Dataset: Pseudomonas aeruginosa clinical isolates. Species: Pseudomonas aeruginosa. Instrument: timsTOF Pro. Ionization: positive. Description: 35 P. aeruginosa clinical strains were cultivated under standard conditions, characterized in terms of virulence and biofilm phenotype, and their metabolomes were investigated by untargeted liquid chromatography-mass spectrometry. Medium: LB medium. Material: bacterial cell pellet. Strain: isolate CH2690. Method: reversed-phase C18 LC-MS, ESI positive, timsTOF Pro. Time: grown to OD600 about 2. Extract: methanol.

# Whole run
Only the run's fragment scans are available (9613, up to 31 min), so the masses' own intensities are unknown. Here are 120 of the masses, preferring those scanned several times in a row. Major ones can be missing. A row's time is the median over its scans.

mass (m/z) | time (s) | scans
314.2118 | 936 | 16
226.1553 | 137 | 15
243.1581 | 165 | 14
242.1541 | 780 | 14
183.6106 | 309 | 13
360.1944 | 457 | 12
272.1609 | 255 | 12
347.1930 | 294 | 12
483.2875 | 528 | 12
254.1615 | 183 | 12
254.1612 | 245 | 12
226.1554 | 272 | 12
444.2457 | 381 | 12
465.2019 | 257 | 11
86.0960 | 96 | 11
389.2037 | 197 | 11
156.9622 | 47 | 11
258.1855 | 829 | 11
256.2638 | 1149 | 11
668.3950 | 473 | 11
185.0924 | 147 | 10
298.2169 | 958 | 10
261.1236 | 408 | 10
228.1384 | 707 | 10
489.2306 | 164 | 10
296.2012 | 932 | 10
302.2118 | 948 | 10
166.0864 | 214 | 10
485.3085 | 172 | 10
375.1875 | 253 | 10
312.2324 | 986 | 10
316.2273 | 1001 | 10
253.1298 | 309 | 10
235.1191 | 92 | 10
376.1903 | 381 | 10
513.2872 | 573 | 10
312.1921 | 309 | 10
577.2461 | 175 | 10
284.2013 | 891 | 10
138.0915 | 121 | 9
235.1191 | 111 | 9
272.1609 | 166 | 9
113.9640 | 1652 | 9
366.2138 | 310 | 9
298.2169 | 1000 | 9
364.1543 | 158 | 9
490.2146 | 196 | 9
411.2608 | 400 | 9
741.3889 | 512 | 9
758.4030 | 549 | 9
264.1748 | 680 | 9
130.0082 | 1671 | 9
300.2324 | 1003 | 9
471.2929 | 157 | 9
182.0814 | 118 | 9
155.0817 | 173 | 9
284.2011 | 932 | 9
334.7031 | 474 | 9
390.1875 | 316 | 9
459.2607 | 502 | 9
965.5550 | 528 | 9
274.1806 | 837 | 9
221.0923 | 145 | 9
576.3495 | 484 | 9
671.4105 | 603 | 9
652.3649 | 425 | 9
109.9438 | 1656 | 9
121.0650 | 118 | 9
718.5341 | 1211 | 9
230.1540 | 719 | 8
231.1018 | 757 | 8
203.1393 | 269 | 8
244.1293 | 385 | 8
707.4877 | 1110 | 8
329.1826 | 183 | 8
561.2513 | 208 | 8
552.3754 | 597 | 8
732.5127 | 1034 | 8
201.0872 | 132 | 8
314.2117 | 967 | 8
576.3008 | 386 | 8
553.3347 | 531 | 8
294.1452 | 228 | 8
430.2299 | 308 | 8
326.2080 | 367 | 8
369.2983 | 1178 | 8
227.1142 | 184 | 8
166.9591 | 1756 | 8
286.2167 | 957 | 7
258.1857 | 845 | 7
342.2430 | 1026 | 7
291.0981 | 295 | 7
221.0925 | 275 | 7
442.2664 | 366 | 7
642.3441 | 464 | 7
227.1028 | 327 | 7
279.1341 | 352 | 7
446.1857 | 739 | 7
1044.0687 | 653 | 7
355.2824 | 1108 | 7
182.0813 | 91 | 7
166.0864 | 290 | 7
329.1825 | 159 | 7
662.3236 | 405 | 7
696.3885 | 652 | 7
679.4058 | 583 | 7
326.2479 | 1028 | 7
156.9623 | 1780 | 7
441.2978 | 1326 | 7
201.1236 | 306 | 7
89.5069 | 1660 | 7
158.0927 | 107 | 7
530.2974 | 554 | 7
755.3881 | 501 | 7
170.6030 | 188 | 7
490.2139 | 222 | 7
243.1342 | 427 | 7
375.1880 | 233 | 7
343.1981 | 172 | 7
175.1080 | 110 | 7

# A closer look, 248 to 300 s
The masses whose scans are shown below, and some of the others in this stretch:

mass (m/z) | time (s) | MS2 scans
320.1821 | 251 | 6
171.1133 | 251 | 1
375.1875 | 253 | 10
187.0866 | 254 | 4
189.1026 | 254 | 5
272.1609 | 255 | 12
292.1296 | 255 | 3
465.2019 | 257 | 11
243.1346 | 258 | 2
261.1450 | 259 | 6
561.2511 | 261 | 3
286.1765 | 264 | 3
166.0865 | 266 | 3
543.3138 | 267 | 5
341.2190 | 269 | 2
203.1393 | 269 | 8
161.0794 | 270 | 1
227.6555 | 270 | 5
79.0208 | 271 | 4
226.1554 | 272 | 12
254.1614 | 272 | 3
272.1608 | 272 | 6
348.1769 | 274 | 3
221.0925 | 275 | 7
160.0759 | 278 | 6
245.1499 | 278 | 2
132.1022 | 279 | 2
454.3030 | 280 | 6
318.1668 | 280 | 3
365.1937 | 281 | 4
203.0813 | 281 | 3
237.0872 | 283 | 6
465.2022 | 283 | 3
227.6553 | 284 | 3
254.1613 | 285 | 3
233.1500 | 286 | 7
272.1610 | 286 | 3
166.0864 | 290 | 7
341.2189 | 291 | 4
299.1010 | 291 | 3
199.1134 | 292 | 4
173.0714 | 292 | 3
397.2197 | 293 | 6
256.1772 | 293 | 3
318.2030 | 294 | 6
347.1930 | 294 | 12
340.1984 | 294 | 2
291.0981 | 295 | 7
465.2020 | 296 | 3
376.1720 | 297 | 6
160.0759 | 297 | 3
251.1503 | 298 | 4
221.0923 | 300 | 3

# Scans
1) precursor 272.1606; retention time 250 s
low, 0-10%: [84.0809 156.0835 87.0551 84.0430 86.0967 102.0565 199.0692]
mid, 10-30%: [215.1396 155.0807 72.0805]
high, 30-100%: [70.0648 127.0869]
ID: [M+H]+ of C12H21N3O4; a weak lead is Gly-Pro-Val, CC(C)C(NC(=O)C1CCCN1C(=O)CN)C(=O)O or something close to it. (p = 0.51). Likely class: Polypeptides.
Peak formulas, by exact mass: m/z 215.1396 C10H19N2O3+; m/z 155.0807 C7H11N2O2+; m/z 127.0869 C6H11N2O+; m/z 87.0551 C3H7N2O+; m/z 86.0967 C5H12N+; m/z 84.0809 C5H10N+; m/z 72.0805 C4H10N+; m/z 70.0648 C4H8N+

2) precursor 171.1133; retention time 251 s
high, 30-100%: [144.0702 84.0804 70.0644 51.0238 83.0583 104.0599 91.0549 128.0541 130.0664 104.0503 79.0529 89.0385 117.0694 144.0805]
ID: Best ion formula, uncertain: C8H15N2O2+. Possibly formed in the source. Some main peaks are unassigned, so the spectrum may be mixed.

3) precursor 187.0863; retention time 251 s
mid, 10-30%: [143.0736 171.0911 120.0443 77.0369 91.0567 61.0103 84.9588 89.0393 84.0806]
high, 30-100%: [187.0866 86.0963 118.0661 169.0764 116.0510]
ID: Ion formula C11H11N2O+; adduct and structure open. This scan alone may not settle the call.

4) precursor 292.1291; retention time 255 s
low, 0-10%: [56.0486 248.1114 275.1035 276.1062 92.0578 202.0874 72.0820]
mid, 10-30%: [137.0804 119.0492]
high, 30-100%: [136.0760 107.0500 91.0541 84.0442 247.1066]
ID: Likely formula C14H17N3O4 ([M+H]+, ion C14H18N3O4+). (p = 0.80). Likely class: Carboxylic acids and derivatives.
Peak formulas, by exact mass: m/z 275.1035 C14H15N2O4+; m/z 202.0874 C12H12NO2+; m/z 136.0760 C8H10NO+; m/z 119.0492 C8H7O+; m/z 107.0500 C7H7O+; m/z 91.0541 C7H7+; m/z 84.0442 C4H6NO+; m/z 56.0486 C3H6N+

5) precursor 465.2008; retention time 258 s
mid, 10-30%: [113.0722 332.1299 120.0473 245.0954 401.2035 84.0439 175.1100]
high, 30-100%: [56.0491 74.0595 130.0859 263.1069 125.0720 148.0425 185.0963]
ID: Likely formula C18H32N4O8S ([M+H]+, ion C18H33N4O8S+). This scan alone may not settle the call. (p = 0.87).
Peak formulas, by exact mass: m/z 401.2035 C17H29N4O7+; m/z 263.1069 C10H19N2O4S+; m/z 185.0963 C13H13O+; m/z 175.1100 C10H13N3+•; m/z 148.0425 C5H10NO2S+; m/z 130.0859 C6H12NO2+; m/z 125.0720 C6H9N2O+; m/z 120.0473 C4H10NOS+; m/z 84.0439 C4H6NO+; m/z 74.0595 C3H8NO+; m/z 56.0491 C3H6N+
Possible structures for C18H32N4O8S [M+H]+ (probability): CC(O)C(N)C(=O)NC(C(=O)NC(CCS(C)=O)C(=O)N1CCCC1C(=O)O)C(C)O (in silico), p=0.11; none of these, p=0.89

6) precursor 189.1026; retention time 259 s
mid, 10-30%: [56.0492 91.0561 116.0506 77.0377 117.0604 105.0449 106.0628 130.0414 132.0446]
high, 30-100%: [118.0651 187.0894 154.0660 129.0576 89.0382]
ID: Likely formula C11H12N2O ([M+H]+, ion C11H13N2O+). (p = 0.87).
Peak formulas, by exact mass: m/z 154.0660 C11H8N+; m/z 132.0446 C8H6NO+; m/z 130.0414 C9H6O+•; m/z 129.0576 C9H7N+•; m/z 118.0651 C8H8N+; m/z 105.0449 C6H5N2+; m/z 89.0382 C7H5+; m/z 77.0377 C6H5+; m/z 56.0492 C3H6N+
Possible structures for C11H12N2O [M+H]+ (probability): Antipyrine, Cc1cc(=O)n(-c2ccccc2)n1C, p=0.34; none of these, p=0.66

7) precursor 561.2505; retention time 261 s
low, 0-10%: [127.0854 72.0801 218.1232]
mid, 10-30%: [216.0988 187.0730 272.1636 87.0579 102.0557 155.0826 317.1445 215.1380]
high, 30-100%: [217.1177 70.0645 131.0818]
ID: Likely formula C22H36N6O11 ([M+H]+, ion C22H37N6O11+). (p = 0.79).
Peak formulas, by exact mass: m/z 217.1177 C9H17N2O4+; m/z 216.0988 C8H14N3O4+; m/z 187.0730 C8H7N6+; m/z 155.0826 C7H11N2O2+; m/z 131.0818 C5H11N2O2+; m/z 102.0557 C4H8NO2+; m/z 72.0801 C4H10N+; m/z 70.0645 C4H8N+

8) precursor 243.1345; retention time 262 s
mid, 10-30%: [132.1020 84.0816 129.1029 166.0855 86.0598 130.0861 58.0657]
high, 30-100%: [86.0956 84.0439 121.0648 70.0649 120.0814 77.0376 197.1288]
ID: Best ion formula, uncertain: C11H19N2O4+. This scan alone may not settle the call. (p = 0.82).
Peak formulas, by exact mass: m/z 197.1288 C10H17N2O2+; m/z 166.0855 C9H12NO2+; m/z 132.1020 C6H14NO2+; m/z 130.0861 C6H12NO2+; m/z 129.1029 C6H13N2O+; m/z 121.0648 C8H9O+; m/z 120.0814 C8H10N+; m/z 86.0956 C5H12N+; m/z 86.0598 C4H8NO+; m/z 84.0816 C5H10N+; m/z 84.0439 C4H6NO+; m/z 70.0649 C4H8N+; m/z 58.0657 C3H8N+

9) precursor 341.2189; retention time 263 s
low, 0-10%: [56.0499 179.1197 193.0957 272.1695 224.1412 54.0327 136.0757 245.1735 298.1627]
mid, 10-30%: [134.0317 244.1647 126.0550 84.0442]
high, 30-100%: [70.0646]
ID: [M+H]+ of C16H28N4O4; a weak lead is prolylprolyllysine, NCCCCC(NC(=O)C1CCCN1C(=O)C1CCCN1)C(=O)O or something close to it. This scan alone may not settle the call. (p = 0.68).
Peak formulas, by exact mass: m/z 244.1647 C11H22N3O3+; m/z 136.0757 C8H10NO+; m/z 126.0550 C6H8NO2+; m/z 84.0442 C4H6NO+; m/z 70.0646 C4H8N+; m/z 56.0499 C3H6N+
Possible structures for C16H28N4O4 [M+H]+ (probability): prolylprolyllysine, NCCCCC(NC(=O)C1CCCN1C(=O)C1CCCN1)C(=O)O, p=0.18; Pro-Lys-Pro, NCCCCC(NC(=O)C1CCCN1)C(=O)N1CCCC1C(=O)O, p=0.08; none of these, p=0.74

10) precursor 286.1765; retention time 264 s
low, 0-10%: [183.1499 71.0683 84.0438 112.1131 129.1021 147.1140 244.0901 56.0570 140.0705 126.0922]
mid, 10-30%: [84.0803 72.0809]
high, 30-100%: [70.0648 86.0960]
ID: Likely formula C13H23N3O4 ([M+H]+, ion C13H24N3O4+). (p = 0.84).
Peak formulas, by exact mass: m/z 183.1499 C10H19N2O+; m/z 140.0705 C7H10NO2+; m/z 129.1021 C6H13N2O+; m/z 126.0922 C7H12NO+; m/z 112.1131 C7H14N+; m/z 86.0960 C5H12N+; m/z 84.0803 C5H10N+; m/z 84.0438 C4H6NO+; m/z 72.0809 C4H10N+; m/z 70.0648 C4H8N+
Possible structures for C13H23N3O4 [M+H]+ (probability): Pro-Ile-Gly, CCC(C)C(NC(=O)C1CCCN1)C(=O)NCC(=O)O, p=0.20; Pro-Gly-Ile, CCC(C)C(NC(=O)CNC(=O)C1CCCN1)C(=O)O, p=0.11; none of these, p=0.69

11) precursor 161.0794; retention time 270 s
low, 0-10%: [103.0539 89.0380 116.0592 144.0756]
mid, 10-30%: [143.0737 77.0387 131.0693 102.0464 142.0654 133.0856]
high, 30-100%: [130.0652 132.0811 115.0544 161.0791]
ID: Likely formula C10H9NO ([M+H]+, ion C10H10NO+). What was isolated is the M+1 isotope of that ion. (p = 0.70)

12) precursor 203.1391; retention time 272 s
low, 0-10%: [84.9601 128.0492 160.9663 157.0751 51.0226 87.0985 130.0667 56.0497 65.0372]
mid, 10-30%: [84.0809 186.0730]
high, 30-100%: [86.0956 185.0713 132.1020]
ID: Likely formula C9H18N2O3 ([M+H]+, ion C9H19N2O3+). (p = 0.79). Likely class: Carboxylic acids and derivatives.
Peak formulas, by exact mass: m/z 132.1020 C6H14NO2+; m/z 86.0956 C5H12N+; m/z 84.0809 C5H10N+; m/z 56.0497 C3H6N+; m/z 51.0226 C4H3+
Possible structures for C9H18N2O3 [M+H]+ (probability): H-Beta-Ala-Leu-OH, CC(C)CC(NC(=O)CCN)C(=O)O, p=0.14; Ala-Ile, CCC(C)C(NC(=O)C(C)N)C(=O)O, p=0.11; Ala-Leu, CC(C)CC(NC(=O)C(C)N)C(=O)O, p=0.09; none of these, p=0.66

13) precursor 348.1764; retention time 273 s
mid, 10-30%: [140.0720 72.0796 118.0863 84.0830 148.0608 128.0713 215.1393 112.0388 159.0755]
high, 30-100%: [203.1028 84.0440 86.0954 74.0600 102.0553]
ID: Best ion formula, uncertain: C14H26N3O7+. (p = 0.60).
Peak formulas, by exact mass: m/z 215.1393 C10H19N2O3+; m/z 203.1028 C8H15N2O4+; m/z 148.0608 C5H10NO4+; m/z 128.0713 C6H10NO2+; m/z 118.0863 C5H12NO2+; m/z 112.0388 C5H6NO2+; m/z 102.0553 C4H8NO2+; m/z 84.0440 C4H6NO+; m/z 74.0600 C3H8NO+
Possible structures for C14H25N3O7 [M+H]+ (probability): Thr-Glu-Val, CC(C)C(NC(=O)C(CCC(=O)O)NC(=O)C(N)C(C)O)C(=O)O, p=0.20; Glu-Thr-Val, CC(C)C(NC(=O)C(NC(=O)C(N)CCC(=O)O)C(C)O)C(=O)O, p=0.04; none of these, p=0.76

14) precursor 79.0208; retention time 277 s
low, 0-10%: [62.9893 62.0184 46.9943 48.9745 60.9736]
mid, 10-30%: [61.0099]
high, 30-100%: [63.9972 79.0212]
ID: Likely Dimethyl sulfoxide, C[S+](C)[O-] (C2H6OS, [M+H]+). (p = 0.78).
Peak formulas, by exact mass: m/z 79.0212 C2H7OS+ precursor; m/z 62.9893 CH3OS+; m/z 61.0099 C2H5S+; m/z 48.9745 HOS+; m/z 46.9943 CH3S+
Possible structures for C2H6OS [M+H]+ (probability): Dimethyl sulfoxide, C[S+](C)[O-], p=0.78; none of these, p=0.22

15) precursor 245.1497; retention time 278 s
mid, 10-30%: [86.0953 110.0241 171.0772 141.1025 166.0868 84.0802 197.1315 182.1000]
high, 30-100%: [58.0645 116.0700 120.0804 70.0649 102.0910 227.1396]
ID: Likely formula C11H20N2O4 ([M+H]+, ion C11H21N2O4+). (p = 0.77).
Peak formulas, by exact mass: m/z 227.1396 C11H19N2O3+; m/z 171.0772 C7H11N2O3+; m/z 166.0868 C9H12NO2+; m/z 141.1025 C7H13N2O+; m/z 120.0804 C8H10N+; m/z 116.0700 C5H10NO2+; m/z 110.0241 C5H4NO2+; m/z 102.0910 C5H12NO+; m/z 84.0802 C5H10N+; m/z 70.0649 C4H8N+; m/z 58.0645 C3H8N+
Possible structures for C11H20N2O4 [M+H]+ (probability): NC1C2COC(O2)C(N2CCCC2CO)C1O, p=0.05; CC(O)C(C)C(N)C(=O)N1CCCC1C(=O)O (in silico), p=0.05; none of these, p=0.90

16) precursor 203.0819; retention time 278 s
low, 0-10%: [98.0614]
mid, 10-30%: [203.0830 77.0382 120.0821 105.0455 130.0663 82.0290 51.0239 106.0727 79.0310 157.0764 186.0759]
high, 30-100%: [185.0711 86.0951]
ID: Tentatively Vasicinone, O=c1c2ccccc2nc2n1CCC2O (C11H10N2O2, [M+H]+). (p = 0.61). Likely class: Diazanaphthalenes.
Peak formulas, by exact mass: m/z 203.0830 C11H11N2O2+ precursor; m/z 185.0711 C11H9N2O+; m/z 157.0764 C10H9N2+; m/z 105.0455 C6H5N2+; m/z 82.0290 C4H4NO+; m/z 77.0382 C6H5+; m/z 51.0239 C4H3+
Possible structures for C11H10N2O2 [M+H]+ (probability): Vasicinone, O=c1c2ccccc2nc2n1CCC2O, p=0.61; none of these, p=0.39

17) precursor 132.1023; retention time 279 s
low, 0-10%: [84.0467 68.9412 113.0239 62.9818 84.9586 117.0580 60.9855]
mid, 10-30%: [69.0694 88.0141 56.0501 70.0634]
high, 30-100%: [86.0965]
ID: Likely formula C6H13NO2 ([M+H]+, ion C6H14NO2+). This scan alone may not settle the call. (p = 0.89).
Peak formulas, by exact mass: m/z 86.0965 C5H12N+; m/z 69.0694 C5H9+; m/z 56.0501 C3H6N+
Possible structures for C6H13NO2 [M+H]+ (probability): Leucine, CC(C)CC(N)C(=O)O, p=0.28; Isoleucine, CCC(C)C(N)C(=O)O, p=0.05; Norleucine, CCCCC(N)C(=O)O, p=0.03; none of these, p=0.64

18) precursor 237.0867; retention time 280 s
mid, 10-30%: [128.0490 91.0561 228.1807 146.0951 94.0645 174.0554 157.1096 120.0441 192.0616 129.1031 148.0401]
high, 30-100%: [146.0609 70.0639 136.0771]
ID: Ion formula C11H13N2O4+; adduct and structure open. This scan alone may not settle the call.

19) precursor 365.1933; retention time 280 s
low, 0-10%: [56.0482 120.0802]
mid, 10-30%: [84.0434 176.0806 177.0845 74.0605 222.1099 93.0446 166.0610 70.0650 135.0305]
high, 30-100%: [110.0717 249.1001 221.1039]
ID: Best ion formula, uncertain: C16H25N6O4+. (p = 0.58).
Peak formulas, by exact mass: m/z 221.1039 C10H13N4O2+; m/z 176.0806 C7H8N6+•; m/z 166.0610 C7H8N3O2+; m/z 135.0305 C5H3N4O+; m/z 120.0802 C8H10N+; m/z 110.0717 C5H8N3+; m/z 93.0446 C5H5N2+; m/z 74.0605 C3H8NO+; m/z 70.0650 C4H8N+
Possible structures for C16H24N6O4 [M+H]+ (probability): CC(C)C(NC(=O)C(Cc1cnc[nH]1)NC(=O)C1CCC(=O)N1)C(N)=O, p=0.20; NC(O)C1CCCN1C(=O)C(Cc1cnc[nH]1)NC(=O)C1CCC(=O)N1, p=0.05; CCCC(NC(=O)C(Cc1cnc[nH]1)NC(=O)C1CCC(=O)N1)C(N)=O, p=0.05; none of these, p=0.70

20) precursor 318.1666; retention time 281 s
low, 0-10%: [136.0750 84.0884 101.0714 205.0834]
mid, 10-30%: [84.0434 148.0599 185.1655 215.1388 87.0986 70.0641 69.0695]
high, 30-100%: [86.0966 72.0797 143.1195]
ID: Likely formula C13H23N3O6 ([M+H]+, ion C13H24N3O6+). (p = 0.93). Likely class: Polypeptides. This scan alone may not settle the call.
Peak formulas, by exact mass: m/z 215.1388 C10H19N2O3+; m/z 185.1655 C10H21N2O+; m/z 148.0599 C5H10NO4+; m/z 136.0750 C8H10NO+; m/z 101.0714 C4H9N2O+; m/z 86.0966 C5H12N+; m/z 69.0695 C5H9+
Possible structures for C13H23N3O6 [M+H]+ (probability): Gly-Ile-Glu, CCC(C)C(NC(=O)CN)C(=O)NC(CCC(=O)O)C(=O)O, p=0.40; none of these, p=0.60

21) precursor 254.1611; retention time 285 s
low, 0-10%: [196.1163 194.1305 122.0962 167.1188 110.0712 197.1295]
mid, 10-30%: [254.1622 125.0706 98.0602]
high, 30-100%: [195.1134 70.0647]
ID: [M+H]+ of C11H19N5O2; a weak lead is Verpacamide A, NC(N)=NCCCC1NC(=O)C2CCCN2C1=O or something close to it. (p = 0.51). Likely class: Carboxylic acids and derivatives.
Peak formulas, by exact mass: m/z 254.1622 C11H20N5O2+ precursor; m/z 195.1134 C10H15N2O2+; m/z 167.1188 C9H15N2O+; m/z 125.0706 C6H9N2O+; m/z 122.0962 C8H12N+; m/z 98.0602 C5H8NO+; m/z 70.0647 C4H8N+

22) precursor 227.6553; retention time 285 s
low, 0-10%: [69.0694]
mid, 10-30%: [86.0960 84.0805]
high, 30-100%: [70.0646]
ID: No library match. No confident formula.

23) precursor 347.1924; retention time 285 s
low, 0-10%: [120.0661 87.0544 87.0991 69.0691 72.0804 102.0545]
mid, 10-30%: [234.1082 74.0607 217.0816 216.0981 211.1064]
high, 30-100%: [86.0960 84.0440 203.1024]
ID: [M+H]+ of C14H26N4O6; a weak lead is Ile-Asn-Thr, CCC(C)C(N)C(=O)NC(CC(N)=O)C(=O)NC(C(=O)O)C(C)O or something close to it. (p = 0.52). Likely class: Polypeptides.
Peak formulas, by exact mass: m/z 234.1082 C8H16N3O5+; m/z 217.0816 C8H13N2O5+; m/z 216.0981 C8H14N3O4+; m/z 203.1024 C8H15N2O4+; m/z 120.0661 C4H10NO3+; m/z 102.0545 C4H8NO2+; m/z 87.0544 C3H7N2O+; m/z 86.0960 C5H12N+; m/z 84.0440 C4H6NO+; m/z 74.0607 C3H8NO+; m/z 72.0804 C4H10N+; m/z 69.0691 C5H9+
Possible structures for C14H26N4O6 [M+H]+ (probability): Ile-Asn-Thr, CCC(C)C(N)C(=O)NC(CC(N)=O)C(=O)NC(C(=O)O)C(C)O, p=0.38; none of these, p=0.62

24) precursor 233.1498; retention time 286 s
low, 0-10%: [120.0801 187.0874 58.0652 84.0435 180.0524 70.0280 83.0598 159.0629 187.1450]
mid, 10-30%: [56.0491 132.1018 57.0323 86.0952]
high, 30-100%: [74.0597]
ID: Likely formula C10H20N2O4 ([M+H]+, ion C10H21N2O4+). (p = 0.92). Likely class: Carboxylic acids and derivatives.
Peak formulas, by exact mass: m/z 187.1450 C9H19N2O2+; m/z 132.1018 C6H14NO2+; m/z 120.0801 C8H10N+; m/z 84.0435 C4H6NO+; m/z 83.0598 C4H7N2+; m/z 74.0597 C3H8NO+; m/z 70.0280 C3H4NO+; m/z 58.0652 C3H8N+; m/z 56.0491 C3H6N+

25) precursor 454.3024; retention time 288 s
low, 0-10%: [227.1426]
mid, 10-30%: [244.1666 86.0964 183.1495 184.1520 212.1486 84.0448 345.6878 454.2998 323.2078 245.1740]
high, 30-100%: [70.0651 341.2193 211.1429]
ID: Best ion formula, uncertain: C22H40N5O5+. (p = 0.84).
Peak formulas, by exact mass: m/z 454.2998 C22H40N5O5+ precursor; m/z 341.2193 C16H29N4O4+; m/z 323.2078 C16H27N4O3+; m/z 244.1666 C11H22N3O3+; m/z 227.1426 C16H19O+; m/z 211.1429 C9H17N5O+•; m/z 183.1495 C10H19N2O+; m/z 86.0964 C5H12N+; m/z 84.0448 C4H6NO+; m/z 70.0651 C4H8N+

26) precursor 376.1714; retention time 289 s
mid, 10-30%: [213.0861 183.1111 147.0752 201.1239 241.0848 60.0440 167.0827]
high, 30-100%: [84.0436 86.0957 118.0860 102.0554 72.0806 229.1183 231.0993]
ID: [M+H]+ of C15H25N3O8; a weak lead is Glu-Glu-Val, CC(C)C(NC(=O)C(CCC(=O)O)NC(=O)C(N)CCC(=O)O)C(=O)O or something close to it. (p = 0.54). Likely class: Polypeptides.
Peak formulas, by exact mass: m/z 241.0848 C13H11N3O2+•; m/z 229.1183 C10H17N2O4+; m/z 201.1239 C9H17N2O3+; m/z 118.0860 C5H12NO2+; m/z 102.0554 C4H8NO2+; m/z 86.0957 C5H12N+; m/z 84.0436 C4H6NO+; m/z 72.0806 C4H10N+; m/z 60.0440 C2H6NO+

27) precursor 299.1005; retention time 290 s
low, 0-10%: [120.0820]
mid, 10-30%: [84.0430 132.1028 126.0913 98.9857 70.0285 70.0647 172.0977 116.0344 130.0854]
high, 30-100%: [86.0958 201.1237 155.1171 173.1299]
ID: Likely formula C9H19N2O7P ([M+H]+, ion C9H20N2O7P+). (p = 0.90). Likely class: Carboxylic acids and derivatives.
Peak formulas, by exact mass: m/z 201.1237 C9H17N2O3+; m/z 172.0977 C8H14NO3+; m/z 155.1171 C8H15N2O+; m/z 132.1028 C6H14NO2+; m/z 130.0854 C6H12NO2+; m/z 126.0913 C7H12NO+; m/z 116.0344 C4H6NO3+; m/z 86.0958 C5H12N+; m/z 70.0647 C4H8N+; m/z 70.0285 C3H4NO+
Possible structures for C9H19N2O7P [M+H]+ (probability): CC(C)CC(NC(=O)C(N)COP(=O)(O)O)C(=O)O (in silico), p=0.07; CCC(C)C(NC(=O)C(N)COP(=O)(O)O)C(=O)O (in silico), p=0.04; none of these, p=0.89

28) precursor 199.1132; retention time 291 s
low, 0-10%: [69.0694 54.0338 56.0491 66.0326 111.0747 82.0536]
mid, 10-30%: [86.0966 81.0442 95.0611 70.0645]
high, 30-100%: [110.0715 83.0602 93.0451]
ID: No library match. No confident formula. Fragments with one fitting formula: 69.0694 C5H9+.

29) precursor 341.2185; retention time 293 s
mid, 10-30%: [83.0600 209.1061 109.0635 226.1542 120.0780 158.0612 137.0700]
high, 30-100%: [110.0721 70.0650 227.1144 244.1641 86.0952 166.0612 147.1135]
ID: Likely formula C16H28N4O4 ([M+H]+, ion C16H29N4O4+). This scan alone may not settle the call. (p = 0.74).
Peak formulas, by exact mass: m/z 227.1144 C9H15N4O3+; m/z 226.1542 C11H20N3O2+; m/z 166.0612 C7H8N3O2+; m/z 158.0612 C10H8NO+; m/z 147.1135 C6H15N2O2+; m/z 110.0721 C5H8N3+; m/z 109.0635 C5H7N3+•; m/z 83.0600 C4H7N2+; m/z 70.0650 C4H8N+
Possible structures for C16H28N4O4 [M+H]+ (probability): prolylprolyllysine, NCCCCC(NC(=O)C1CCCN1C(=O)C1CCCN1)C(=O)O, p=0.19; Pro-Lys-Pro, NCCCCC(NC(=O)C1CCCN1)C(=O)N1CCCC1C(=O)O, p=0.05; none of these, p=0.76

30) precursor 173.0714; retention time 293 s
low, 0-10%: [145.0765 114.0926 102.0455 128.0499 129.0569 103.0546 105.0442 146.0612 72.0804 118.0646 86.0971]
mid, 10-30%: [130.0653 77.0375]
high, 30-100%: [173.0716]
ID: Likely formula C10H8N2O ([M+H]+, ion C10H9N2O+). This scan alone may not settle the call. (p = 0.87).
Peak formulas, by exact mass: m/z 173.0716 C10H9N2O+ precursor; m/z 145.0765 C9H9N2+; m/z 130.0653 C9H8N+; m/z 129.0569 C9H7N+•; m/z 128.0499 C9H6N+; m/z 118.0646 C8H8N+; m/z 105.0442 C6H5N2+; m/z 103.0546 C8H7+; m/z 102.0455 C8H6+•
Possible structures for C10H8N2O [M+H]+ (probability): quinoline-4-carboxamide, NC(=O)c1ccnc2ccccc12, p=0.12; Quinoline-3-carboxamide, NC(=O)c1cnc2ccccc2c1, p=0.03; none of these, p=0.85

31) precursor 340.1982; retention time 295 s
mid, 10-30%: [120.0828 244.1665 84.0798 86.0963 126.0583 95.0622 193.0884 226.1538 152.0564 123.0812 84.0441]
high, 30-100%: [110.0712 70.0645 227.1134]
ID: Best ion formula, uncertain: C15H26N5O4+. (p = 0.58).
Peak formulas, by exact mass: m/z 244.1665 C11H22N3O3+; m/z 227.1134 C9H15N4O3+; m/z 152.0564 C5H6N5O+; m/z 123.0812 C8H11O+; m/z 110.0712 C5H8N3+; m/z 86.0963 C5H12N+; m/z 84.0441 C4H6NO+; m/z 70.0645 C4H8N+
Possible structures for C15H25N5O4 [M+H]+ (probability): CCC(C)C(N)C(=O)NC(Cc1cnc[nH]1)C(=O)NC(C)C(=O)O, p=0.04; CC(C)CC(NC(=O)C(C)NC(=O)C(N)Cc1cnc[nH]1)C(=O)O, p=0.04; CC(C)CC(N)C(=O)NC(Cc1cnc[nH]1)C(=O)NC(C)C(=O)O, p=0.03; none of these, p=0.89

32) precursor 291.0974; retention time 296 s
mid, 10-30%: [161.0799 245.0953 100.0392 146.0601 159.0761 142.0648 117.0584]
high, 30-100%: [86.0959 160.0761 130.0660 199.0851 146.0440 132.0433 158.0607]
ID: Best ion formula, uncertain: C14H15N2O5+. This scan alone may not settle the call.

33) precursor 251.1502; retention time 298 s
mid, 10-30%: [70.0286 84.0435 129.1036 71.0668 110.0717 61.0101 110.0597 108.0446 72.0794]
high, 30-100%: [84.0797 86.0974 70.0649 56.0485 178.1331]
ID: Best ion formula, uncertain: C12H19N4O2+. This scan alone may not settle the call.

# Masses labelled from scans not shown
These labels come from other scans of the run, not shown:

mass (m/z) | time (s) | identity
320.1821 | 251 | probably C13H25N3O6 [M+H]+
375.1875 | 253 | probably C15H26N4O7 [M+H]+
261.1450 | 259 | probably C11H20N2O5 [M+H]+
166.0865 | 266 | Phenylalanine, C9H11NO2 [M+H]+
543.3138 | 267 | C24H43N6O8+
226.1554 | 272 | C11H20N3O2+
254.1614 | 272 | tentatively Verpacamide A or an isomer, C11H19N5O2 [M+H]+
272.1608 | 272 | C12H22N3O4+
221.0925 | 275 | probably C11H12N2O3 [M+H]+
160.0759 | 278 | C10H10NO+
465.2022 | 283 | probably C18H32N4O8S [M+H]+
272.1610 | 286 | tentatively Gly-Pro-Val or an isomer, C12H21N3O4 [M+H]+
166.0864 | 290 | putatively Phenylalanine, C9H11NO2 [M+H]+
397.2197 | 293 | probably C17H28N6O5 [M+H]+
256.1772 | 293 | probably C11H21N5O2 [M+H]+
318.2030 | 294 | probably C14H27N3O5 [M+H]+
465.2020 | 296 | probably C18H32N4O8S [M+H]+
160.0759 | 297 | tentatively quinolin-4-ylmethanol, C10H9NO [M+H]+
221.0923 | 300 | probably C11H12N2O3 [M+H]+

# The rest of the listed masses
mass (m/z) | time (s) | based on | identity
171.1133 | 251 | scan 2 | tentatively C8H15N2O2+ (the spectrum may be mixed)
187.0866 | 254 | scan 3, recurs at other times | probably C11H11N2O+ (perhaps background, or a peak's tail)
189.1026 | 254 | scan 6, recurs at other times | probably C11H12N2O [M+H]+ (perhaps background, or a peak's tail)
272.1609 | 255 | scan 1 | tentatively Gly-Pro-Val or an isomer, C12H21N3O4 [M+H]+
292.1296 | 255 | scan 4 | probably C14H17N3O4 [M+H]+
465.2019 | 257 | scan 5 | probably C18H32N4O8S [M+H]+
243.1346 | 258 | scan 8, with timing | probably [M+H-H2O]+ of the molecule that gives 261.1450 (C11H20N2O5)
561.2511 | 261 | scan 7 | probably C22H36N6O11 [M+H]+
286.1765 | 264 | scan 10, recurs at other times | probably C13H23N3O4 [M+H]+ (perhaps background, or a peak's tail)
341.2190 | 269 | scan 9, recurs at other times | tentatively prolylprolyllysine or an isomer, C16H28N4O4 [M+H]+ (perhaps background, or a peak's tail)
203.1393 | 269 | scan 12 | probably C9H18N2O3 [M+H]+
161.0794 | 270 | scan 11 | perhaps an isotope peak of C10H10NO+
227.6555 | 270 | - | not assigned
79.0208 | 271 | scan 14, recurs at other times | likely Dimethyl sulfoxide, C2H6OS [M+H]+, usually a lab contaminant (perhaps background, or a peak's tail)
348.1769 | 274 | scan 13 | tentatively C14H26N3O7+
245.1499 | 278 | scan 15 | probably C11H20N2O4 [M+H]+
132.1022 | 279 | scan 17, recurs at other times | probably C6H13NO2 [M+H]+ (perhaps background, or a peak's tail)
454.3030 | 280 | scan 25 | tentatively C22H40N5O5+
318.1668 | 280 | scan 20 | probably C13H23N3O6 [M+H]+
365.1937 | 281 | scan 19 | tentatively C16H25N6O4+
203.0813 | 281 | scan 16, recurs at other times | tentatively Vasicinone, C11H10N2O2 [M+H]+ (perhaps background, or a peak's tail)
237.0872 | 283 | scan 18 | probably C11H13N2O4+
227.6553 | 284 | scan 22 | not assigned
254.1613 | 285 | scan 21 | tentatively Verpacamide A or an isomer, C11H19N5O2 [M+H]+
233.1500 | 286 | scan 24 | probably C10H20N2O4 [M+H]+
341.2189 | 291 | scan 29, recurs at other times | probably C16H28N4O4 [M+H]+ (perhaps background, or a peak's tail)
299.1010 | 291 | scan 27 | probably C9H19N2O7P [M+H]+
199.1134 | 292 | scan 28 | not assigned
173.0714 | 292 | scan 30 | probably C10H8N2O [M+H]+
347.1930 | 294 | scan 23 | tentatively Ile-Asn-Thr or an isomer, C14H26N4O6 [M+H]+
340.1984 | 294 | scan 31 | tentatively C15H26N5O4+
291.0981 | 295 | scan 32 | tentatively C14H15N2O5+
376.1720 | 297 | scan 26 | tentatively Glu-Glu-Val or an isomer, C15H25N3O8 [M+H]+
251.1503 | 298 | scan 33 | tentatively C12H19N4O2+

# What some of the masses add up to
- At 259 s, 2 masses probably come from one molecule, C11H20N2O5: 261.1450 [M+H]+ and 243.1346 [M+H-H2O]+.